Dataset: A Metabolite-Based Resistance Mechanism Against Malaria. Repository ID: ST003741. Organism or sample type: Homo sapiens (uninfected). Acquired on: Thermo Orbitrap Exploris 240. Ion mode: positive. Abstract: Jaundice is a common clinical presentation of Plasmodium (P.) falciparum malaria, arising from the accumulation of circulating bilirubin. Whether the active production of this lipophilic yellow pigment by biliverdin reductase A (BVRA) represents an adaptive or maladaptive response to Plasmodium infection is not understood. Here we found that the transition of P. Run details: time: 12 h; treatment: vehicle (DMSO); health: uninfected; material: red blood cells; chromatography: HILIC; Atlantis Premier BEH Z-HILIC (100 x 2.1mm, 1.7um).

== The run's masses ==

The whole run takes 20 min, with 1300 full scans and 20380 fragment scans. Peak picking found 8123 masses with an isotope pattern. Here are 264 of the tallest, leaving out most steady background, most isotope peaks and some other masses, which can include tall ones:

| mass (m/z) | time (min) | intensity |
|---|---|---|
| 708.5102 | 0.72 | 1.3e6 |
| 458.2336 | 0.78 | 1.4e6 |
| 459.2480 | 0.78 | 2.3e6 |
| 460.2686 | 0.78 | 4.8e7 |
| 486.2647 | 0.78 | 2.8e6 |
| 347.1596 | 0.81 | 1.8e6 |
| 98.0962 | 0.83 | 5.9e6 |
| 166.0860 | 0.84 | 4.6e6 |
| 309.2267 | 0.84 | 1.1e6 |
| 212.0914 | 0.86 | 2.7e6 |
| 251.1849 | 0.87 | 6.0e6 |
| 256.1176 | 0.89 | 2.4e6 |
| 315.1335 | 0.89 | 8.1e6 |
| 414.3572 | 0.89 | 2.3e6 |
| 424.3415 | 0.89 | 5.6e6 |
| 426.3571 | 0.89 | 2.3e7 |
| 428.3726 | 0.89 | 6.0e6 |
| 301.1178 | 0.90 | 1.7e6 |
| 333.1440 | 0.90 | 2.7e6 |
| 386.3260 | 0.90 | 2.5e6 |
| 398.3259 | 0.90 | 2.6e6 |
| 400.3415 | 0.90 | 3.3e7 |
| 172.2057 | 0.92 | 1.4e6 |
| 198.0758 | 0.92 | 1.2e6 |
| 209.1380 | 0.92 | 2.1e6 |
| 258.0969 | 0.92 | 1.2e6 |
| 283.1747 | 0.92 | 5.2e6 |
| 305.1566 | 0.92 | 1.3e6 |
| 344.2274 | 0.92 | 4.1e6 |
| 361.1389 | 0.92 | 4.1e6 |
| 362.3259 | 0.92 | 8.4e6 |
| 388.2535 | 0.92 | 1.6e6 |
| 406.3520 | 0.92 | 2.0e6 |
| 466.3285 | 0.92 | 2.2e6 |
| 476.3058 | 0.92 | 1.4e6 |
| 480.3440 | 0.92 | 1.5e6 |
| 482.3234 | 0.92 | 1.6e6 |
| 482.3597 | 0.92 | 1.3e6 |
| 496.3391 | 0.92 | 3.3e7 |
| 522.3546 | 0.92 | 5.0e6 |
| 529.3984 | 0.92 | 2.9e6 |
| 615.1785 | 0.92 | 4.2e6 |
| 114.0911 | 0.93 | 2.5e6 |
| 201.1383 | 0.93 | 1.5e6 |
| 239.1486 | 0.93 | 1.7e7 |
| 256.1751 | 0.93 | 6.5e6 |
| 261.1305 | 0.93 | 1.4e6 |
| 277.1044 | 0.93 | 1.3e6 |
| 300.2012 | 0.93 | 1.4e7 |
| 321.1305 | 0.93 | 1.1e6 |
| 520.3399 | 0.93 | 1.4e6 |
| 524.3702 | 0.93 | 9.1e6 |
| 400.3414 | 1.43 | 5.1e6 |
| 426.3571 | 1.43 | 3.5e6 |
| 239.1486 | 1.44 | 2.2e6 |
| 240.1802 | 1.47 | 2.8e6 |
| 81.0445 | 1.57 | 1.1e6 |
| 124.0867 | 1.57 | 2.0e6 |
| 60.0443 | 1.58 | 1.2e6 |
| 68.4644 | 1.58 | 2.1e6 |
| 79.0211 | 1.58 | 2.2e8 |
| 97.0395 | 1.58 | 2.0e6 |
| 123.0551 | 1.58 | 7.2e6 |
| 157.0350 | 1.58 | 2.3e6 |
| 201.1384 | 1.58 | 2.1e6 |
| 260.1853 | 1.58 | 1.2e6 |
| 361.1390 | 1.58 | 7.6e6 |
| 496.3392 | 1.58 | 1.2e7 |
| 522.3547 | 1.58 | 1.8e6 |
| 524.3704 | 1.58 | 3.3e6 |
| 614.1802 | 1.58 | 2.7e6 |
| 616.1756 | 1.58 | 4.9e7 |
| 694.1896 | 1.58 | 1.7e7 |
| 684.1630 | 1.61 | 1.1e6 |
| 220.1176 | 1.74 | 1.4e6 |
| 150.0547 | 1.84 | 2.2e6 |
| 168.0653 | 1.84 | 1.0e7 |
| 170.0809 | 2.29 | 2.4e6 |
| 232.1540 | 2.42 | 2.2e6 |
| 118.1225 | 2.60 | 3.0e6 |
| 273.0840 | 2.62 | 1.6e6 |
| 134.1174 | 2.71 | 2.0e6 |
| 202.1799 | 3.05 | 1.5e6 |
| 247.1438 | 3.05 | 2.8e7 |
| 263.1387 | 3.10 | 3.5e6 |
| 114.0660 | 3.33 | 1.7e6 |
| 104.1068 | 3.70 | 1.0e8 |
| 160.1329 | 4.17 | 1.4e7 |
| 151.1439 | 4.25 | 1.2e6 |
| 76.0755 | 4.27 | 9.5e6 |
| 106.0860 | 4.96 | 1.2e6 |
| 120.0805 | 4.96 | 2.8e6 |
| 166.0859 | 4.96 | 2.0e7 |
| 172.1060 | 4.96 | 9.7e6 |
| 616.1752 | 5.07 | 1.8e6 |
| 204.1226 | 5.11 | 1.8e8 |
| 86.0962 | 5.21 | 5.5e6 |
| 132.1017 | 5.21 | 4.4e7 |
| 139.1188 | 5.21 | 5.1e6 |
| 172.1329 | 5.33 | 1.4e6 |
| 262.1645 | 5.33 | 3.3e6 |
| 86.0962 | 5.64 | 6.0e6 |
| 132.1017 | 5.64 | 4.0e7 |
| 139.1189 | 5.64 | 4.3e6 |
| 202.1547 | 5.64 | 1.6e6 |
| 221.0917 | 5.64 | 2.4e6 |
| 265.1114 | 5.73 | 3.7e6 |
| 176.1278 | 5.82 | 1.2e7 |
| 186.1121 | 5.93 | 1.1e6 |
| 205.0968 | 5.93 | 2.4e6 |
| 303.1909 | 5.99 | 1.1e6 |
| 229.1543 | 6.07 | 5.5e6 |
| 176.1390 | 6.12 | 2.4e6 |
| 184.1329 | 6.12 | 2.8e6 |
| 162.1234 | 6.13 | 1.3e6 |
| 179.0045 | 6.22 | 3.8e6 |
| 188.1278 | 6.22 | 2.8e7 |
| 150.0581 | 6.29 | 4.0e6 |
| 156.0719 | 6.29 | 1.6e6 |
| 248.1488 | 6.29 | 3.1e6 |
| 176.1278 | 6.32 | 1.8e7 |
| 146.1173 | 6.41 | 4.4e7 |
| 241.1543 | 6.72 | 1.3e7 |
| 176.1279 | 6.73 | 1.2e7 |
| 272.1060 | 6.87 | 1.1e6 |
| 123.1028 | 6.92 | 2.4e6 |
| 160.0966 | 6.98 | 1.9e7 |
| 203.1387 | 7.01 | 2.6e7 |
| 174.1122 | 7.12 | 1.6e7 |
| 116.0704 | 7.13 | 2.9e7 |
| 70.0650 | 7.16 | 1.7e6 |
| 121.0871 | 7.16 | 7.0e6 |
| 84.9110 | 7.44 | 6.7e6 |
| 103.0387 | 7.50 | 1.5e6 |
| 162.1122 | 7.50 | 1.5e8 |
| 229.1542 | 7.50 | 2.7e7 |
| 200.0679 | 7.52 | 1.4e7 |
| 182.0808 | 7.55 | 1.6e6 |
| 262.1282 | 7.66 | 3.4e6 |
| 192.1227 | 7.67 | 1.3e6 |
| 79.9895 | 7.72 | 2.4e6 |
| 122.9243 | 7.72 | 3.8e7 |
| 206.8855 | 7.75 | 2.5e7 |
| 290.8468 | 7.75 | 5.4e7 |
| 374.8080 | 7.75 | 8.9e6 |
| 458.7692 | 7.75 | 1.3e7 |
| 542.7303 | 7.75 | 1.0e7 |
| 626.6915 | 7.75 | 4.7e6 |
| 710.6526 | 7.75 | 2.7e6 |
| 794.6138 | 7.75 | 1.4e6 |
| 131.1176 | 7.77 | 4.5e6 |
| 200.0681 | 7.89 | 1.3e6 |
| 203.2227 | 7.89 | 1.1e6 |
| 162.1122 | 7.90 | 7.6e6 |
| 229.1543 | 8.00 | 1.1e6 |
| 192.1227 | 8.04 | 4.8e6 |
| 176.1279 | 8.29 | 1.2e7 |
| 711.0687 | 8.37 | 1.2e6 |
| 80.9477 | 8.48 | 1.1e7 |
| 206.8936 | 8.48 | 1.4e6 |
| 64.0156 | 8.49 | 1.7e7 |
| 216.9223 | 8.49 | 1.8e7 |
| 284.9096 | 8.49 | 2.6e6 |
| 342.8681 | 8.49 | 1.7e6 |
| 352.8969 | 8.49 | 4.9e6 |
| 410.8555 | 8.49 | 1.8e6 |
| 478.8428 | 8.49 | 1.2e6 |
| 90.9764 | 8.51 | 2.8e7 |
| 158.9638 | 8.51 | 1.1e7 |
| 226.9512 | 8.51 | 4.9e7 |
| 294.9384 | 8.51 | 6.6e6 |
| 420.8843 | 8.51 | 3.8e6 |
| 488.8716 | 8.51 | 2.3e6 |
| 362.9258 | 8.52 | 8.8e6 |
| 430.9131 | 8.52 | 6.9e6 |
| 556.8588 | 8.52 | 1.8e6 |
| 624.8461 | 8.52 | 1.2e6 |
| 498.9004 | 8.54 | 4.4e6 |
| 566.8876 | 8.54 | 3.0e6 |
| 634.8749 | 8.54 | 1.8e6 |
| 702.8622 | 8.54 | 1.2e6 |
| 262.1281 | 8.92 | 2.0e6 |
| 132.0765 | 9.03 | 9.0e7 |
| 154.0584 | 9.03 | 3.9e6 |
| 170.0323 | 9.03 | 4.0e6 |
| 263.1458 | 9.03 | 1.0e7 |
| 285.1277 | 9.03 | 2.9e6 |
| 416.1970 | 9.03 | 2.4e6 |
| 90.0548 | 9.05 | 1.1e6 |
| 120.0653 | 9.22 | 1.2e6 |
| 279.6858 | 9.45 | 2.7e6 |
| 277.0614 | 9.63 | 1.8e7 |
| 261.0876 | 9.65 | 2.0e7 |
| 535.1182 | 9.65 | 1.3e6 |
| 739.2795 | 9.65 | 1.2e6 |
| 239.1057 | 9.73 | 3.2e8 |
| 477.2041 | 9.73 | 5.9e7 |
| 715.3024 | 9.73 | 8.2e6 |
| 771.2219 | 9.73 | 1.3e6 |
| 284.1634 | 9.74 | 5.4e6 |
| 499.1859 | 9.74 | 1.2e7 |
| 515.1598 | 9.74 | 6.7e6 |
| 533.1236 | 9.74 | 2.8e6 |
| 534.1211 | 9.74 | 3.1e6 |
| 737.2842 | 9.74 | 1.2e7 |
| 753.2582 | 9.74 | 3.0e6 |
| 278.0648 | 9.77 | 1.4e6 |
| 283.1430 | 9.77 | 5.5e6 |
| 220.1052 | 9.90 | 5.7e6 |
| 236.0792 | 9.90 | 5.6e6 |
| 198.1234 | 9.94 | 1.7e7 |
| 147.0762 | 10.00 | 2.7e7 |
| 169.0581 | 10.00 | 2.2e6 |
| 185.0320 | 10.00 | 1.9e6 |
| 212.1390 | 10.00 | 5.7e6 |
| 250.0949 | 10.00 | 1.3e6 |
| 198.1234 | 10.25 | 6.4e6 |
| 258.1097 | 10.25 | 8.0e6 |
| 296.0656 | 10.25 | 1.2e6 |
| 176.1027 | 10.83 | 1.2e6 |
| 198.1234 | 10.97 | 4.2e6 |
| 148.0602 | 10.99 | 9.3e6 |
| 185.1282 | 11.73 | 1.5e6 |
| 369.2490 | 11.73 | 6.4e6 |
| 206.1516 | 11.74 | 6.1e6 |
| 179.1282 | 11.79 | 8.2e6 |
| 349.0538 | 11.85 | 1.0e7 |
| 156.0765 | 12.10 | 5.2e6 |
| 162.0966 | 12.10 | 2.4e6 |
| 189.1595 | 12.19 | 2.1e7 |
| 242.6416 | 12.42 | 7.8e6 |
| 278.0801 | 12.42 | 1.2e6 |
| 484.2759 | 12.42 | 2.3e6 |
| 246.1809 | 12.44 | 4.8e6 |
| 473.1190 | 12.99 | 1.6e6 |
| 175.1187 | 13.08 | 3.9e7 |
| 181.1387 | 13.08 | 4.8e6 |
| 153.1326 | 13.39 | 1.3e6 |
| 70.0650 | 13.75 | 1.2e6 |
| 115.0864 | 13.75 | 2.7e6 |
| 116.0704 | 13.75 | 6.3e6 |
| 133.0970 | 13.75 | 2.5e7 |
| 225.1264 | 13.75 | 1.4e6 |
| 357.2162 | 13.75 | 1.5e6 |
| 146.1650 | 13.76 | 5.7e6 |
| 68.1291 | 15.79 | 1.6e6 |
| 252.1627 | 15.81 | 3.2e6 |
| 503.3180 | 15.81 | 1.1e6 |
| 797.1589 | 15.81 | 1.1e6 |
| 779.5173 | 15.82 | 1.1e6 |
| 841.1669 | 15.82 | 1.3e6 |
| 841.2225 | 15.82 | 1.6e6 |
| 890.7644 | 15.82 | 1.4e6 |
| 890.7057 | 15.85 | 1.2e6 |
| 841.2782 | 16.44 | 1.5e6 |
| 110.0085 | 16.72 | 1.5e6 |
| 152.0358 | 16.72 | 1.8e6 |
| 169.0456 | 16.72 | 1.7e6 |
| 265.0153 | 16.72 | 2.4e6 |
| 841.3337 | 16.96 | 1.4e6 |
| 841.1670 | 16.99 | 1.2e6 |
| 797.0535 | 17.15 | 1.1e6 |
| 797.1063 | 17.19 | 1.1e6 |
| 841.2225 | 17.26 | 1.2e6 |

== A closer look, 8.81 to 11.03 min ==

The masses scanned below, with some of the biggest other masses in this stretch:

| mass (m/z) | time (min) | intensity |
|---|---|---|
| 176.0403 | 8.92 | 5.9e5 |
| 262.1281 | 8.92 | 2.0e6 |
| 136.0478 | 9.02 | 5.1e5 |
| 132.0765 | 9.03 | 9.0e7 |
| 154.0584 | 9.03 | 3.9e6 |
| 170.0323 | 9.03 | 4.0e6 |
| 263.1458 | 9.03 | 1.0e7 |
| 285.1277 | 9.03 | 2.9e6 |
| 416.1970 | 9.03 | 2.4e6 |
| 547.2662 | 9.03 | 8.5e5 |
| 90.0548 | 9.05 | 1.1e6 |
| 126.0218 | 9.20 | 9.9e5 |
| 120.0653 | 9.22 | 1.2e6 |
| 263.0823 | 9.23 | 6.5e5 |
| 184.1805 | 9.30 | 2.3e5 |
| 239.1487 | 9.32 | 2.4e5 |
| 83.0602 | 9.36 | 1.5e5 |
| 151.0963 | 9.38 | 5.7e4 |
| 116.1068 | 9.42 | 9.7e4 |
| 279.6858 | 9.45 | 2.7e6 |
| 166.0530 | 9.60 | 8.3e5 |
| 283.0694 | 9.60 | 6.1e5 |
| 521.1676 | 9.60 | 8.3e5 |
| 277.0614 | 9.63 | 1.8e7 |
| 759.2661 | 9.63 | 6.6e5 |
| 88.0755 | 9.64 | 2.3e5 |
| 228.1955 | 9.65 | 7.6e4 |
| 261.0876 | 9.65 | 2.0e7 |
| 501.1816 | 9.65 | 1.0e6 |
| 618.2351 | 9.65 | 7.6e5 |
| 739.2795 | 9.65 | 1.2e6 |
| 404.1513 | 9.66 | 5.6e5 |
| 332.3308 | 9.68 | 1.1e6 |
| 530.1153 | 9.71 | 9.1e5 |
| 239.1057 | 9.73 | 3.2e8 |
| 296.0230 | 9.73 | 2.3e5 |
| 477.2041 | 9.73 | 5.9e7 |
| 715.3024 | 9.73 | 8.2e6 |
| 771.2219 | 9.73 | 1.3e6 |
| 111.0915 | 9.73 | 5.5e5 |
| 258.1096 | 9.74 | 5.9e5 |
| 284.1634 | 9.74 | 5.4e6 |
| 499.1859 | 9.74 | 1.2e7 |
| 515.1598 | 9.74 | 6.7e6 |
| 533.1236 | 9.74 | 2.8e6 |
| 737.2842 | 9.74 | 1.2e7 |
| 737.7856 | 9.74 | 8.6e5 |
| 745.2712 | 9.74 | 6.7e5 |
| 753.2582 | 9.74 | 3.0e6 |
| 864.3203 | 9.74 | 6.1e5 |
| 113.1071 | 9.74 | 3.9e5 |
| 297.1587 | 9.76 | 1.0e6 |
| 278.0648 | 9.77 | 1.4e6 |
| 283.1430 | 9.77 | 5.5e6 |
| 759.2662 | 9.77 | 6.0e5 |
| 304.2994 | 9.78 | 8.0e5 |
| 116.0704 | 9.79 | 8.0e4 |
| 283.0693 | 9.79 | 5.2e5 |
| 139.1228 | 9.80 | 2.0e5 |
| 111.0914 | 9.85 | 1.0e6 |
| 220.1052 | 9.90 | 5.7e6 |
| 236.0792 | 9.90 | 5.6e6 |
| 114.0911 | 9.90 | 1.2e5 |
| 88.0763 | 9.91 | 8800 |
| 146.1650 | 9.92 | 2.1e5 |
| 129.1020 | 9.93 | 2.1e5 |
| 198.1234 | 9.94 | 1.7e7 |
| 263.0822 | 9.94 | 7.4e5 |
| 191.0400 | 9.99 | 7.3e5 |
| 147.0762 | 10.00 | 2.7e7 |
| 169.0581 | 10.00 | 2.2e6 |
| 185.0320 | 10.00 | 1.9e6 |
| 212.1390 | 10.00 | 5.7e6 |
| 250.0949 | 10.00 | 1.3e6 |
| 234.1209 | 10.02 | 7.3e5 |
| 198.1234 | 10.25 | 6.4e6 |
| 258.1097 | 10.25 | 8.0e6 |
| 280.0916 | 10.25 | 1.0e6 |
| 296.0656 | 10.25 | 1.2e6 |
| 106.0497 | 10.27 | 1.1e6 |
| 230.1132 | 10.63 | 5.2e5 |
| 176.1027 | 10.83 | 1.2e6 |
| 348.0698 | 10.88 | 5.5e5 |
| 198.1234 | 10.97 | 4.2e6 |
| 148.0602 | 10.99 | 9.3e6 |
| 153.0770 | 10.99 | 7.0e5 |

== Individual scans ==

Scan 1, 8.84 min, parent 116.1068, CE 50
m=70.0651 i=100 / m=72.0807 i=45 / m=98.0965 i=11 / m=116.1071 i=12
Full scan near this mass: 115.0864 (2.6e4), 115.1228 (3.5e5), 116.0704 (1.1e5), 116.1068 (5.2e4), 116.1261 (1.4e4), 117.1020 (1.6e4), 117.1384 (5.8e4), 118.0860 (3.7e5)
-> Ion formula C6H14NO+; adduct and structure open. Estimated probability 1.00.
Assigned peaks: 70.0651 C4H8N+; 72.0807 C4H10N+; 98.0965 C6H12N+; 116.1071 precursor

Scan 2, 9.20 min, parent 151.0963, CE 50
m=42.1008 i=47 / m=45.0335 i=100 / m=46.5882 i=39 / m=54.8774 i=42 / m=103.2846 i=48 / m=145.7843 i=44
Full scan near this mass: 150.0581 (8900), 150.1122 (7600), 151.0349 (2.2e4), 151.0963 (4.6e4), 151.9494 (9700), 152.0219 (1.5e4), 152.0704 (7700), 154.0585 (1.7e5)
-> Ion formula C6H15O4+; adduct and structure open. This scan alone may not settle the call. Some main peaks are unassigned, so the spectrum may be mixed.

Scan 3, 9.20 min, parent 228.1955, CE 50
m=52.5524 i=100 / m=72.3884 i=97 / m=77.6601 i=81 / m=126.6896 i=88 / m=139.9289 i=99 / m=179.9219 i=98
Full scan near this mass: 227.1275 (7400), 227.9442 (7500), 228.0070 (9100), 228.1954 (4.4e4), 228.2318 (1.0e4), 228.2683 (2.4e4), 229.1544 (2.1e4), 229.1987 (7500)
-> Ion formula C13H26NO2+; adduct and structure open. This scan alone may not settle the call. Some main peaks are unassigned, so the spectrum may be mixed. The spectrum may be mixed.

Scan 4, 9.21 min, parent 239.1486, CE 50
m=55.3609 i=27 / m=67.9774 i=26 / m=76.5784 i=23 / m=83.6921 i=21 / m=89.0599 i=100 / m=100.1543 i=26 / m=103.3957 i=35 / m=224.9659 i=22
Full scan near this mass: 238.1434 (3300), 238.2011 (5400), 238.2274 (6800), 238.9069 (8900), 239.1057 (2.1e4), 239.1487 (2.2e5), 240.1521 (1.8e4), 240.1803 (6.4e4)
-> Tentatively pentaethylene glycol, OCCOCCOCCOCCOCCO (C10H22O6, [M+H]+). Some main peaks are unassigned, so the spectrum may be mixed.

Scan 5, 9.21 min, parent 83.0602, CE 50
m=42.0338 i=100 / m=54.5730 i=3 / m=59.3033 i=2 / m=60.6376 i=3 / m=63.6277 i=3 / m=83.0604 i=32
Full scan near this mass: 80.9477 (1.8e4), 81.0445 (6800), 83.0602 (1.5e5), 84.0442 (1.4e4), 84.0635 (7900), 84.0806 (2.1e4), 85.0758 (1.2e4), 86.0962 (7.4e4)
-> Ion formula C4H7N2+; adduct and structure open. This scan alone may not settle the call. Estimated probability 0.97.
Assigned peaks: 42.0338 C2H4N+; 83.0604 precursor

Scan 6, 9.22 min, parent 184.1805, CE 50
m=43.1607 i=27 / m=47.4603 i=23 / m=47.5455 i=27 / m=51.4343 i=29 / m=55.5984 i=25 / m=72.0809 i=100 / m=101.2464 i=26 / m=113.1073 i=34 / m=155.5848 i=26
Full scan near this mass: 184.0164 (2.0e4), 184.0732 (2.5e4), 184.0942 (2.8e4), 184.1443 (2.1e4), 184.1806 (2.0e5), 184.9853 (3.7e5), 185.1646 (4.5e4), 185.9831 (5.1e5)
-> Ion formula C10H22N3+; adduct and structure open. Some main peaks are unassigned, so the spectrum may be mixed.

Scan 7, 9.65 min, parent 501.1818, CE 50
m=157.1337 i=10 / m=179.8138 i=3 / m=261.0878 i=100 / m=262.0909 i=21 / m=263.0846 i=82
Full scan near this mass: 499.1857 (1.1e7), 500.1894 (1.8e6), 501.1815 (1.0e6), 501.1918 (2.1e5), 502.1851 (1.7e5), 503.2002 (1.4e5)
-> Best ion formula, uncertain: C16H36N4NaO8S2+. What was isolated is the M+2 isotope of that ion. Estimated probability 0.77.

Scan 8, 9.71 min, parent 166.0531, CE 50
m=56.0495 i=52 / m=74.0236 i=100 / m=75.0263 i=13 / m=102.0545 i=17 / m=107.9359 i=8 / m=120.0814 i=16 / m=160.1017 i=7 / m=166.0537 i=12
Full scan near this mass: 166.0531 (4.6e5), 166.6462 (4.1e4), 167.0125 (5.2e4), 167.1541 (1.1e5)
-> Putatively Methionine sulfoxide (C5H11NO3S, [M+H]+): CS(=O)CCC(N)C(=O)O Regioisomers cannot be ruled out by MS2. Compound class: Organic acids and derivatives / Carboxylic acids and derivatives.
Assigned peaks: 56.0495 C3H6N+; 74.0236 C2H4NO2+; 102.0545 C4H8NO2+ from *CCC(N)C(=O)O; 166.0537 precursor

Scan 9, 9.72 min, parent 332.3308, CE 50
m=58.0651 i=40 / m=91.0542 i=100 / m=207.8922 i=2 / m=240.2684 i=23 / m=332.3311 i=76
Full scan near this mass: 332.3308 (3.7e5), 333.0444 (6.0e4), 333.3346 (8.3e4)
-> Ion formula C23H42N+; adduct and structure open. Estimated probability 1.00.
Assigned peaks: 58.0651 C3H8N+; 91.0542 C7H7+; 240.2684 C16H34N+; 332.3311 precursor

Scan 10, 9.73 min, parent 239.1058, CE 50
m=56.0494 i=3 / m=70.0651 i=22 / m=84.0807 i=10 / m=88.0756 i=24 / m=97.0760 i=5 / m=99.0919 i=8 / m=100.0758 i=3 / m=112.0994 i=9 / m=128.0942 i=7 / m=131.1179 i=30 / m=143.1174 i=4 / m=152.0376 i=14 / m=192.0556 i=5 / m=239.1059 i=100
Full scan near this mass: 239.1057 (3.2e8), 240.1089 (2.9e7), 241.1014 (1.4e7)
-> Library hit: 4-(2-Hydroxyethyl)-1-piperazineethanesulfonic acid; C8H18N2O4S; [M+H]+; O=S(=O)([O-])CCN1CC[NH+](CCO)CC1.
Assigned peaks: 70.0651 C4H8N+; 84.0807 C5H10N+; 88.0756 C4H10NO+; 97.0760 C5H9N2+; 99.0919 C5H11N2+; 100.0758 C5H10NO+; 131.1179 C6H15N2O+; 143.1174 C7H15N2O+; 152.0376 C4H10NO3S+; 239.1059 precursor

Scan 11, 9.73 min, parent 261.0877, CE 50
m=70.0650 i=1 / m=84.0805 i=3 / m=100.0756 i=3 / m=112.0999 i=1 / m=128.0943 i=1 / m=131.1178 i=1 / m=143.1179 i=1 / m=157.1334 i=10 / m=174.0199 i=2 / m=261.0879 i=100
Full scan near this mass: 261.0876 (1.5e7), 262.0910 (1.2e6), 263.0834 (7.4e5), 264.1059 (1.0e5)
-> Best structure, with high confidence: 4-(2-Hydroxyethyl)-1-piperazineethanesulfonic acid, O=S(=O)(O)CCN1CCN(CCO)CC1 (C8H18N2O4S, [M+Na]+). Estimated probability 0.98. Class: Diazinanes.
Possible structures for C8H18N2O4S [M+Na]+ (probability): 0.98 4-(2-Hydroxyethyl)-1-piperazineethanesulfonic acid, O=S(=O)(O)CCN1CCN(CCO)CC1; 0.02 not listed
Assigned peaks: 70.0650 C4H8N+; 84.0805 C5H10N+; 100.0756 C5H10NO+; 131.1178 C6H15N2O+ from *N1CCN(CCO)CC1; 143.1179 C7H15N2O+ from *CN1CCN(CCO)CC1; 157.1334 C8H17N2O+ from *CCN1CCN(CCO)CC1; 174.0199 C4H9NNaO3S+; 261.0879 precursor

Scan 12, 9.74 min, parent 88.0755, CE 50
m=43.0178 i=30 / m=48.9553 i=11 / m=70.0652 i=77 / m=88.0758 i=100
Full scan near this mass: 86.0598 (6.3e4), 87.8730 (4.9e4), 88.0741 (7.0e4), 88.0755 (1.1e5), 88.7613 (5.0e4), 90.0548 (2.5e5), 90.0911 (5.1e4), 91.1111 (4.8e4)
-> Ion formula C4H10NO+; adduct and structure open. Possibly formed in the source. Estimated probability 1.00.
Assigned peaks: 43.0178 C2H3O+; 70.0652 C4H8N+; 88.0758 precursor

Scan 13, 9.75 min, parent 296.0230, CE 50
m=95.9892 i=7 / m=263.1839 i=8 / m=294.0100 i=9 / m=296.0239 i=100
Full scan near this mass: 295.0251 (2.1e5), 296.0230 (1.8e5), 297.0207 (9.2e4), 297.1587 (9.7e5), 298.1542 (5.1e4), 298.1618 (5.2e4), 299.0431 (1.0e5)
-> Best ion formula, uncertain: C18H8ClNNa+. This scan alone may not settle the call.

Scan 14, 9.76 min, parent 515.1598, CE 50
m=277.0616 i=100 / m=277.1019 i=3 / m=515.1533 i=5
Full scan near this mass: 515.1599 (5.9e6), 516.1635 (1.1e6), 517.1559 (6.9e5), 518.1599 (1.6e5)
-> Comes out with scan 10, and together they fit one molecule, C8H18N2O4S, as [M+H]+ there and [2M+K]+ here. So this ion is probably C16H36KN4O8S2+.

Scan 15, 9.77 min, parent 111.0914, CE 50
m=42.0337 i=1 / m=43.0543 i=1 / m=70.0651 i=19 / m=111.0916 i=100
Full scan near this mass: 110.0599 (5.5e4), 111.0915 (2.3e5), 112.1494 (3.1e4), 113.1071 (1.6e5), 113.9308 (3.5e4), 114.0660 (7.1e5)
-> Ion formula C6H11N2+; adduct and structure open. Estimated probability 1.00.
Assigned peaks: 42.0337 C2H4N+; 43.0543 C3H7+; 70.0651 C4H8N+; 111.0916 precursor

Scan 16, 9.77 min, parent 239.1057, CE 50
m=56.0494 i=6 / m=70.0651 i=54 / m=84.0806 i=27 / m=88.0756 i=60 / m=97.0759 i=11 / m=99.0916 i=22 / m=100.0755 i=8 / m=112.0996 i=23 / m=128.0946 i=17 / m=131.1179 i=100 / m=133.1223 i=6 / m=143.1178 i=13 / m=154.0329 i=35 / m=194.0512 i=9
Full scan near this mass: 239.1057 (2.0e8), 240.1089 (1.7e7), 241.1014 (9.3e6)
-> [M+H]+ of C8H18N2O4S. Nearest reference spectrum 4-(2-Hydroxyethyl)-1-piperazineethanesulfonic acid, C(CO)[NH+]1CCN(CCS(=O)(=O)[O-])CC1; the fit is partial, so an isomer is as likely.
Assigned peaks: 70.0651 C4H8N+; 84.0806 C5H10N+; 88.0756 C4H10NO+; 97.0759 C5H9N2+; 99.0916 C5H11N2+; 100.0755 C5H10NO+; 131.1179 C6H15N2O+; 143.1178 C7H15N2O+

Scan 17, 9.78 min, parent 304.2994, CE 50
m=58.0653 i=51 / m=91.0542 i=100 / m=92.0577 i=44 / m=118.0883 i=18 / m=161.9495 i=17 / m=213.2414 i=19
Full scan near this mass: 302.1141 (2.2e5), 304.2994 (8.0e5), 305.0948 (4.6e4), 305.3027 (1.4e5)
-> [M]+ of C21H38N: Benzododecinium, CCCCCCCCCCCC[N+](C)(C)Cc1ccccc1, or an isomer much like it. Estimated probability 0.96. Class: Benzene and substituted derivatives.
Possible structures for C21H38N [M]+ (probability): 0.49 Benzododecinium, CCCCCCCCCCCC[N+](C)(C)Cc1ccccc1; 0.51 not listed
Assigned peaks: 58.0653 C3H8N+; 91.0542 C7H7+

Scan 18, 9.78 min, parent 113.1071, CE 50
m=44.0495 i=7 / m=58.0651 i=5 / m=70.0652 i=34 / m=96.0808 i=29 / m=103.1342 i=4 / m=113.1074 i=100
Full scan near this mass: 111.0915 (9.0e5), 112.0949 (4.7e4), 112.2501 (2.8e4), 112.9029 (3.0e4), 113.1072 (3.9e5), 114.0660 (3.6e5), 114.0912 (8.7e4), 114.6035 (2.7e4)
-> Ion formula C6H13N2+; adduct and structure open. Estimated probability 1.00.
Assigned peaks: 44.0495 C2H6N+; 58.0651 C3H8N+; 70.0652 C4H8N+; 96.0808 C6H10N+; 113.1074 precursor

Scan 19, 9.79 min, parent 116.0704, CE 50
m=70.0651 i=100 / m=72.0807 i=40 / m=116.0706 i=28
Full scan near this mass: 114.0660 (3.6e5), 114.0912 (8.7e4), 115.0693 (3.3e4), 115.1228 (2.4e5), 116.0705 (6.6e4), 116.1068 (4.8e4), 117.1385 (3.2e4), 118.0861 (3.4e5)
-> Best structure, with high confidence: Proline, O=C(O)C1CCCN1 (C5H9NO2, [M+H]+). Estimated probability 0.96. Class: Carboxylic acids and derivatives.
Possible structures for C5H9NO2 [M+H]+ (probability): 0.96 Proline, O=C(O)C1CCCN1; 0.04 not listed
Assigned peaks: 70.0651 C4H8N+ pyrrolinium (proline/pyrrolidine immonium); 72.0807 C4H10N+; 116.0706 precursor

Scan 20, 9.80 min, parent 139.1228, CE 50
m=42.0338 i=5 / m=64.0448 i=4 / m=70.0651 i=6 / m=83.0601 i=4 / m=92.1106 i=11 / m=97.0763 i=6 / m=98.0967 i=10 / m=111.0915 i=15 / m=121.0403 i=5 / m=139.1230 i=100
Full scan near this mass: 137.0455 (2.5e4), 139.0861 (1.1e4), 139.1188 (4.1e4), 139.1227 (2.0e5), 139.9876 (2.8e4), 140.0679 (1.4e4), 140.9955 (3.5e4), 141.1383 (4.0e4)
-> Ion formula C8H15N2+; adduct and structure open. Estimated probability 1.00.
Assigned peaks: 42.0338 C2H4N+; 70.0651 C4H8N+; 83.0601 C4H7N2+; 97.0763 C5H9N2+; 98.0967 C6H12N+; 111.0915 C6H11N2+; 139.1230 precursor

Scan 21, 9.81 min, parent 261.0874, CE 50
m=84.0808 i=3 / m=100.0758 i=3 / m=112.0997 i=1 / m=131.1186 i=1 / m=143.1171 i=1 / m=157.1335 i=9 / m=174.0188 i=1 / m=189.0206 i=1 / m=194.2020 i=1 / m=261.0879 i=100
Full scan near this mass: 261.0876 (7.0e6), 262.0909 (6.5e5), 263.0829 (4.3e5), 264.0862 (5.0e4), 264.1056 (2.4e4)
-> Best structure, with high confidence: 4-(2-Hydroxyethyl)-1-piperazineethanesulfonic acid, O=S(=O)(O)CCN1CCN(CCO)CC1 (C8H18N2O4S, [M+Na]+). Estimated probability 0.98. Class: Diazinanes.
Possible structures for C8H18N2O4S [M+Na]+ (probability): 0.98 4-(2-Hydroxyethyl)-1-piperazineethanesulfonic acid, O=S(=O)(O)CCN1CCN(CCO)CC1; 0.02 not listed
Assigned peaks: 84.0808 C5H10N+; 100.0758 C5H10NO+; 131.1186 C6H15N2O+ from *N1CCN(CCO)CC1; 143.1171 C7H15N2O+ from *CN1CCN(CCO)CC1; 157.1335 C8H17N2O+ from *CCN1CCN(CCO)CC1; 174.0188 C4H9NNaO3S+; 261.0879 precursor

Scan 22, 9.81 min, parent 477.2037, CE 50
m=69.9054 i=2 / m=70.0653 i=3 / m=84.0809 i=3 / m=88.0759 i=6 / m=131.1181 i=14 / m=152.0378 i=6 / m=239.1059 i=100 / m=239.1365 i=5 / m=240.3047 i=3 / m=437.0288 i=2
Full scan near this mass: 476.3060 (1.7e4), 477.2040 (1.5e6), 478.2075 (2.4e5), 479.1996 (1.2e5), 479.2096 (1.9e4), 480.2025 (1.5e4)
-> Appears at about the same time as scan 10, and together they fit one molecule, C8H18N2O4S, as [M+H]+ there and [2M+H]+ here. That would make the ion C16H37N4O8S2+.
Assigned peaks: 88.0759 C4H10NO+; 131.1181 C6H15N2O+; 152.0378 C4H10NO3S+; 239.1365 C8H23N4S2+

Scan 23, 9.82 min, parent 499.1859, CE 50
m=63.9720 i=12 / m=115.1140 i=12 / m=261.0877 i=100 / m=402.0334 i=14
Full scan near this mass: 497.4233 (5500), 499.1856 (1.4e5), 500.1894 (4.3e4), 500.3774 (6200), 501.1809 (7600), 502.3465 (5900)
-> Comes out with scan 10, and the two masses fit one molecule, C8H18N2O4S, as [M+H]+ there and [2M+Na]+ here. Best structure, with high confidence: 4-(2-Hydroxyethyl)-1-piperazineethanesulfonic acid, O=S(=O)(O)CCN1CCN(CCO)CC1 (C8H18N2O4S, [2M+Na]+). Estimated probability 0.91. Class: Diazinanes. This ion alone may not settle the call.

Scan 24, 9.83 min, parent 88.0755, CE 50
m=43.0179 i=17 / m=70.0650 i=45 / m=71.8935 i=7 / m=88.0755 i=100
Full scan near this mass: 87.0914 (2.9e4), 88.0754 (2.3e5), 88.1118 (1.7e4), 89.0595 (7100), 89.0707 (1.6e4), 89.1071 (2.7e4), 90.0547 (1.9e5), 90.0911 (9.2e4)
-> Ion formula C4H10NO+; adduct and structure open. Possibly formed in the source. Estimated probability 1.00.
Assigned peaks: 43.0179 C2H3O+; 70.0650 C4H8N+; 88.0755 precursor

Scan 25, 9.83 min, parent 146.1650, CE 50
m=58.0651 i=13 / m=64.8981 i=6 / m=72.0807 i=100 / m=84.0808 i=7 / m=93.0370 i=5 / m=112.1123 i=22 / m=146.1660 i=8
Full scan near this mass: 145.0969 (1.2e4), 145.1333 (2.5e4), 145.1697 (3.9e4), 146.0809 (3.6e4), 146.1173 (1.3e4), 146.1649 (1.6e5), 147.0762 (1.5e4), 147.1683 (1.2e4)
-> Best structure, with high confidence: spermidine, NCCCCNCCCN (C7H19N3, [M+H]+). Estimated probability 0.93.
Possible structures for C7H19N3 [M+H]+ (probability): 0.93 spermidine, NCCCCNCCCN; 0.07 not listed
Assigned peaks: 58.0651 C3H8N+; 72.0807 C4H10N+ from *CCCCN; 146.1660 precursor

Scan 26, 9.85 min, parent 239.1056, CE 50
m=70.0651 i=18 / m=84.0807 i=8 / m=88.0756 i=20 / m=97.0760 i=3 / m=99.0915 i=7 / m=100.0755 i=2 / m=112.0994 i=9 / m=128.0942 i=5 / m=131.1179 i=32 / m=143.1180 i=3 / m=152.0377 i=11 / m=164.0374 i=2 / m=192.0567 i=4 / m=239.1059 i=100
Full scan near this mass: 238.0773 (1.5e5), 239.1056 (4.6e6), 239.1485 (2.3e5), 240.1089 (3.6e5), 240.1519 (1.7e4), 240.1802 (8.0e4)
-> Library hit: 4-(2-Hydroxyethyl)-1-piperazineethanesulfonic acid; C8H18N2O4S; [M+H]+; O=S(=O)([O-])CCN1CC[NH+](CCO)CC1.
Assigned peaks: 70.0651 C4H8N+; 84.0807 C5H10N+; 88.0756 C4H10NO+; 97.0760 C5H9N2+; 99.0915 C5H11N2+; 100.0755 C5H10NO+; 131.1179 C6H15N2O+; 143.1180 C7H15N2O+; 152.0377 C4H10NO3S+; 164.0374 C5H10NO3S+; 239.1059 precursor

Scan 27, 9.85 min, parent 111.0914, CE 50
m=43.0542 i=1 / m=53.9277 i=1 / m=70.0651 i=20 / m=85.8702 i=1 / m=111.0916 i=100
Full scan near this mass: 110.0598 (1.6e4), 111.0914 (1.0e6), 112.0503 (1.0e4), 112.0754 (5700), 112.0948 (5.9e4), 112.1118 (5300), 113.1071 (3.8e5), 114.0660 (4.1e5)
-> Ion formula C6H11N2+; adduct and structure open. Estimated probability 0.99.
Assigned peaks: 43.0542 C3H7+; 70.0651 C4H8N+; 111.0916 precursor

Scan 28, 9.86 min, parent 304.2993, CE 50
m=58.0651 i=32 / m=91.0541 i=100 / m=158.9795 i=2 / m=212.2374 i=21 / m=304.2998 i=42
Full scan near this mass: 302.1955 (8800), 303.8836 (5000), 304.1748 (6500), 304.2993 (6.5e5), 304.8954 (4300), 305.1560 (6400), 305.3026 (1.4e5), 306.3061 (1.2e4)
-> [M]+ of C21H38N: Benzododecinium, CCCCCCCCCCCC[N+](C)(C)Cc1ccccc1, or an isomer much like it. Estimated probability 0.97. Class: Benzene and substituted derivatives.
Assigned peaks: 58.0651 C3H8N+; 91.0541 C7H7+; 212.2374 C14H30N+; 304.2998 precursor

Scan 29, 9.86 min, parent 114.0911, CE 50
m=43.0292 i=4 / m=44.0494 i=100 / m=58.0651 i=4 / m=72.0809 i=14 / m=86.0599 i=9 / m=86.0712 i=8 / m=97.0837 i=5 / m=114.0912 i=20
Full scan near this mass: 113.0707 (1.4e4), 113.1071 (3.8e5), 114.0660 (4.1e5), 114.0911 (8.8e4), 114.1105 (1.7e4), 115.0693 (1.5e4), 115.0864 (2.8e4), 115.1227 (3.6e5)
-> Ion formula C6H12NO+; adduct and structure open. Estimated probability 0.97.
Assigned peaks: 44.0494 C2H6N+; 58.0651 C3H8N+; 72.0809 C4H10N+; 86.0599 C4H8NO+; 114.0912 precursor

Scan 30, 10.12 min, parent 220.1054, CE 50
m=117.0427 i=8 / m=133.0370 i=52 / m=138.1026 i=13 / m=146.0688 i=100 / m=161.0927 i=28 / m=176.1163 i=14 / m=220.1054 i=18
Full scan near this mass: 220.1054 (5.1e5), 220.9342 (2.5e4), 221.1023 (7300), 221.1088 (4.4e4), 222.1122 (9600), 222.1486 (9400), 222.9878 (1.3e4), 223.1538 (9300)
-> Tentatively Hercynine, C[N+](C)(C)C(Cc1cnc[nH]1)C(=O)[O-] (C9H15N3O2, [M+Na]+). Estimated probability 0.58. Class: Carboxylic acids and derivatives.
Possible structures for C9H15N3O2 [M+Na]+ (probability): 0.58 Hercynine, C[N+](C)(C)C(Cc1cnc[nH]1)C(=O)[O-]; 0.42 not listed
Assigned peaks: 117.0427 C5H6N2Na+; 133.0370 C5H6N2NaO+; 138.1026 C7H12N3+; 146.0688 C6H9N3Na+; 176.1163 C8H15N3Na+; 220.1054 precursor

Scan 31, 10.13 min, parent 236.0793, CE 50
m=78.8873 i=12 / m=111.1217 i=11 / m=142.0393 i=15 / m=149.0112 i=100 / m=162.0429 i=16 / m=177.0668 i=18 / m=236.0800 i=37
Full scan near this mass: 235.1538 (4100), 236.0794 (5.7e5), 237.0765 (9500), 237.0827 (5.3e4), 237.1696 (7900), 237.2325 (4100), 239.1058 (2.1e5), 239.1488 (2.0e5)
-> Elutes with scan 30, and together they fit one molecule, C9H15N3O2, as [M+Na]+ there and [M+K]+ here. Tentatively Hercynine, C[N+](C)(C)C(Cc1cnc[nH]1)C(=O)[O-] (C9H15N3O2, [M+K]+). This ion alone may not settle the call. Estimated probability 0.65.
Assigned peaks: 149.0112 C5H6KN2O+; 162.0429 C6H9KN3+; 236.0800 precursor

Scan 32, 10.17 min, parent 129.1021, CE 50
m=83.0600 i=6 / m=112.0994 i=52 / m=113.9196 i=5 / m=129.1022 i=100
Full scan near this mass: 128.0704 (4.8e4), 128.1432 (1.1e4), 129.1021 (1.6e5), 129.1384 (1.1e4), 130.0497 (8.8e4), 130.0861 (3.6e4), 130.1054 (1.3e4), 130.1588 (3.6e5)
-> C6H13N2O+; most likely C6H12N2O as [M+H]+. No structure assigned. Estimated probability 0.71.
Possible structures for C6H12N2O [M+H]+ (probability): 0.28 N-(3,4,5,6-tetrahydro-2H-azepin-7-yl)hydroxylamine, ONC1=NCCCCC1; 0.72 not listed
Assigned peaks: 83.0600 C4H7N2+; 129.1022 precursor

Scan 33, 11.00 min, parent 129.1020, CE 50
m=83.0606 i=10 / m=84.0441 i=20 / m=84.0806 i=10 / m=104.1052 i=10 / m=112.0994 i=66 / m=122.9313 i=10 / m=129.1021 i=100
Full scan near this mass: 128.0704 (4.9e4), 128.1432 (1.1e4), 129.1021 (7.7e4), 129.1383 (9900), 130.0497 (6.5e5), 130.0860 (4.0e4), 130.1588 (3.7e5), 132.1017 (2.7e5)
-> Ion formula C6H13N2O+; adduct and structure open. Possibly formed in the source. Estimated probability 1.00.
Assigned peaks: 83.0606 C4H7N2+; 84.0441 C4H6NO+; 84.0806 C5H10N+; 129.1021 precursor

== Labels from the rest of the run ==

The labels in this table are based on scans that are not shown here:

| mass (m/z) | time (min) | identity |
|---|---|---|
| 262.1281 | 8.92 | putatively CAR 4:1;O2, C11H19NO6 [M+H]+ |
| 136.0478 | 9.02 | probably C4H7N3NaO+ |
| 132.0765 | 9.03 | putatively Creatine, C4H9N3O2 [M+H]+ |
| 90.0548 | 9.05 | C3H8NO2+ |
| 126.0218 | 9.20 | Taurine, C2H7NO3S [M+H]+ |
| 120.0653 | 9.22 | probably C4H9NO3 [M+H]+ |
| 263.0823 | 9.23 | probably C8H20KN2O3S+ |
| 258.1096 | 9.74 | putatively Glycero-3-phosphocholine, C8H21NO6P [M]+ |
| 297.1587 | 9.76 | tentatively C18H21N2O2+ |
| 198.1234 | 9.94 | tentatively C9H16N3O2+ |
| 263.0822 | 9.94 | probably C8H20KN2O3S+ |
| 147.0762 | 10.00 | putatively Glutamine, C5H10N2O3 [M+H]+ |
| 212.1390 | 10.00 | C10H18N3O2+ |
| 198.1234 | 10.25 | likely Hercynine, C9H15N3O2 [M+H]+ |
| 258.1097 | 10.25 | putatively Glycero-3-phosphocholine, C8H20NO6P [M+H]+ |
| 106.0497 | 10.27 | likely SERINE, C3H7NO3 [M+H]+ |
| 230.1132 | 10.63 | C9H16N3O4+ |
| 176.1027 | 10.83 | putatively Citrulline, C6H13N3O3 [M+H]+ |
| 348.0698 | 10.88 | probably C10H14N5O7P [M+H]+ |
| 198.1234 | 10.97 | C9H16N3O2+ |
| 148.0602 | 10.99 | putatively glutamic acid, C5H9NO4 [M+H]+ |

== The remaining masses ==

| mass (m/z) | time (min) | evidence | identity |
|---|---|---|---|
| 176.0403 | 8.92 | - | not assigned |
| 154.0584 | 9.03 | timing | probably [M+Na]+ of the molecule that gives 132.0765 (putatively Creatine) |
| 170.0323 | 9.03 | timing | probably [M+K]+ of the molecule that gives 132.0765 (putatively Creatine) |
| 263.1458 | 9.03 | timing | probably [2M+H]+ of the molecule that gives 132.0765 (putatively Creatine) |
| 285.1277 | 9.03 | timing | probably [2M+Na]+ of the molecule that gives 132.0765 (putatively Creatine) |
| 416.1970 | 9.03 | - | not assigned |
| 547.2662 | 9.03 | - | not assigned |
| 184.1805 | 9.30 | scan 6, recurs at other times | probably C10H22N3+ (the spectrum may be mixed) (perhaps background, or a peak's tail) |
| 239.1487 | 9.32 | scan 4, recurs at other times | tentatively pentaethylene glycol, C10H22O6 [M+H]+ (the spectrum may be mixed), usually a lab contaminant (perhaps background, or a peak's tail) |
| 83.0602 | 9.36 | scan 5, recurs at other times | probably C4H7N2+ (perhaps background, or a peak's tail) |
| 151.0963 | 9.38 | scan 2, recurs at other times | probably C6H15O4+ (the spectrum may be mixed) (perhaps background, or a peak's tail) |
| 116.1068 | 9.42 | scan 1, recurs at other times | C6H14NO+ (perhaps background, or a peak's tail) |
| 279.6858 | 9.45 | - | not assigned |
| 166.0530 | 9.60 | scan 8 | putatively Methionine sulfoxide, C5H11NO3S [M+H]+ |
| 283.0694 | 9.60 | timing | probably [M+2Na-H]+ of the molecule that gives 261.0876 (C8H18N2O4S), usually a lab contaminant |
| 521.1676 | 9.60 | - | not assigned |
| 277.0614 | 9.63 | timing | probably [M+K]+ of the molecule that gives 261.0876 (C8H18N2O4S), usually a lab contaminant |
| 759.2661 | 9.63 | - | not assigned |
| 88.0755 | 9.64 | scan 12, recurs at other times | C4H10NO+ (perhaps background, or a peak's tail) |
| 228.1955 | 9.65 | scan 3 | probably C13H26NO2+ (the spectrum may be mixed) |
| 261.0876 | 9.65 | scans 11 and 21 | 4-(2-Hydroxyethyl)-1-piperazineethanesulfonic acid, C8H18N2O4S [M+Na]+, usually a lab contaminant |
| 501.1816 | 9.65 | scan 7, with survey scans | probably an isotope peak of 499.1859 |
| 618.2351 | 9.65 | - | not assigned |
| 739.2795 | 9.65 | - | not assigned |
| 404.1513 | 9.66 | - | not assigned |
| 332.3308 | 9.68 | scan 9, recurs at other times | C23H42N+ (perhaps background, or a peak's tail) |
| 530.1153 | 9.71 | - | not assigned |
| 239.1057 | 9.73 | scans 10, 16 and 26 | putatively 4-(2-Hydroxyethyl)-1-piperazineethanesulfonic acid, C8H18N2O4S [M+H]+, usually a lab contaminant |
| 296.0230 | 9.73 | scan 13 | tentatively C18H8ClNNa+ |
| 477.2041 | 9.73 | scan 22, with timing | probably [2M+H]+ of the molecule that gives 239.1057 (C8H18N2O4S), usually a lab contaminant |
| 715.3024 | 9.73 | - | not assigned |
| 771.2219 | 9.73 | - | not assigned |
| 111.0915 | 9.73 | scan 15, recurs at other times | C6H11N2+ (perhaps background, or a peak's tail) |
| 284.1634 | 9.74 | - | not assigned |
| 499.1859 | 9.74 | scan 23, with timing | probably [2M+Na]+ of the molecule that gives 239.1057 (C8H18N2O4S), usually a lab contaminant |
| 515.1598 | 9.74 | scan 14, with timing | probably [2M+K]+ of the molecule that gives 239.1057 (C8H18N2O4S), usually a lab contaminant |
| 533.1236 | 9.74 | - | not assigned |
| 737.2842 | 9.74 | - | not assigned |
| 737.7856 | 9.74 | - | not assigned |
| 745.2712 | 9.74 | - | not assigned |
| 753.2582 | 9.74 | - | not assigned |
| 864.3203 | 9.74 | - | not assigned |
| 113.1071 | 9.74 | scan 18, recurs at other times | C6H13N2+ (perhaps background, or a peak's tail) |
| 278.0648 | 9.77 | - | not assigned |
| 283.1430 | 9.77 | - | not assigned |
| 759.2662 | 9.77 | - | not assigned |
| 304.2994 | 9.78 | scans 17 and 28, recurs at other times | Benzododecinium or an isomer, C21H38N [M]+, usually a lab contaminant (perhaps background, or a peak's tail) |
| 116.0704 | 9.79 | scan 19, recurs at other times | Proline, C5H9NO2 [M+H]+ (perhaps background, or a peak's tail) |
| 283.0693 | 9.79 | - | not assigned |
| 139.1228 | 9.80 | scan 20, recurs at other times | C8H15N2+ (perhaps background, or a peak's tail) |
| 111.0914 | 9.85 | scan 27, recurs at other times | C6H11N2+ (perhaps background, or a peak's tail) |
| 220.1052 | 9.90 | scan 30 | tentatively Hercynine, C9H15N3O2 [M+Na]+ |
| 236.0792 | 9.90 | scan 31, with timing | probably [M+K]+ of the molecule that gives 220.1052 (tentatively Hercynine) |
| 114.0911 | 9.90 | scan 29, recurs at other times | C6H12NO+ (perhaps background, or a peak's tail) |
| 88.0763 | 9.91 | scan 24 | C4H10NO+ |
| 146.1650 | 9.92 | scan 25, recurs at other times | spermidine, C7H19N3 [M+H]+ (perhaps background, or a peak's tail) |
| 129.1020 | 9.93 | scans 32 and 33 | probably C6H12N2O [M+H]+ |
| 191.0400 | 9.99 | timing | probably [M+2Na-H]+ of the molecule that gives 147.0762 (putatively Glutamine) |
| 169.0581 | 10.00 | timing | probably [M+Na]+ of the molecule that gives 147.0762 (putatively Glutamine) |
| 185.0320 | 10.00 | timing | probably [M+K]+ of the molecule that gives 147.0762 (putatively Glutamine) |
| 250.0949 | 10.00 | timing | probably [M+K]+ of the molecule that gives 212.1390 (C10H17N3O2) |
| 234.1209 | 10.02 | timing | probably [M+Na]+ of the molecule that gives 212.1390 (C10H17N3O2) |
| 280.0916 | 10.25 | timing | probably [M+Na]+ of the molecule that gives 258.1097 (putatively Glycero-3-phosphocholine) |
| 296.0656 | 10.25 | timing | probably [M+K]+ of the molecule that gives 258.1097 (putatively Glycero-3-phosphocholine) |
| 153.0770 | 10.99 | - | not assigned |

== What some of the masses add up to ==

- At 9.03 min, 5 masses probably come from one molecule, putatively Creatine (C4H9N3O2): 132.0765 [M+H]+, 154.0584 [M+Na]+, 170.0323 [M+K]+, 263.1458 [2M+H]+ and 285.1277 [2M+Na]+.
- At 9.65 min, 3 masses probably come from one molecule, 4-(2-Hydroxyethyl)-1-piperazineethanesulfonic acid (C8H18N2O4S), usually a lab contaminant: 261.0876 [M+Na]+, 277.0614 [M+K]+ and 283.0694 [M+2Na-H]+.
- At 9.73 min, 4 masses probably come from one molecule, putatively 4-(2-Hydroxyethyl)-1-piperazineethanesulfonic acid (C8H18N2O4S), usually a lab contaminant: 239.1057 [M+H]+, 477.2041 [2M+H]+, 499.1859 [2M+Na]+ and 515.1598 [2M+K]+.
- At 9.90 min, 2 masses probably come from one molecule, tentatively Hercynine (C9H15N3O2): 220.1052 [M+Na]+ and 236.0792 [M+K]+.
- At 10.00 min, 4 masses probably come from one molecule, putatively Glutamine (C5H10N2O3): 147.0762 [M+H]+, 169.0581 [M+Na]+, 185.0320 [M+K]+ and 191.0400 [M+2Na-H]+.
- At 10.00 min, 3 masses probably come from one molecule, C10H17N3O2: 212.1390 [M+H]+, 234.1209 [M+Na]+ and 250.0949 [M+K]+.
- At 10.25 min, 3 masses probably come from one molecule, putatively Glycero-3-phosphocholine (C8H20NO6P): 258.1097 [M+H]+, 280.0916 [M+Na]+ and 296.0656 [M+K]+.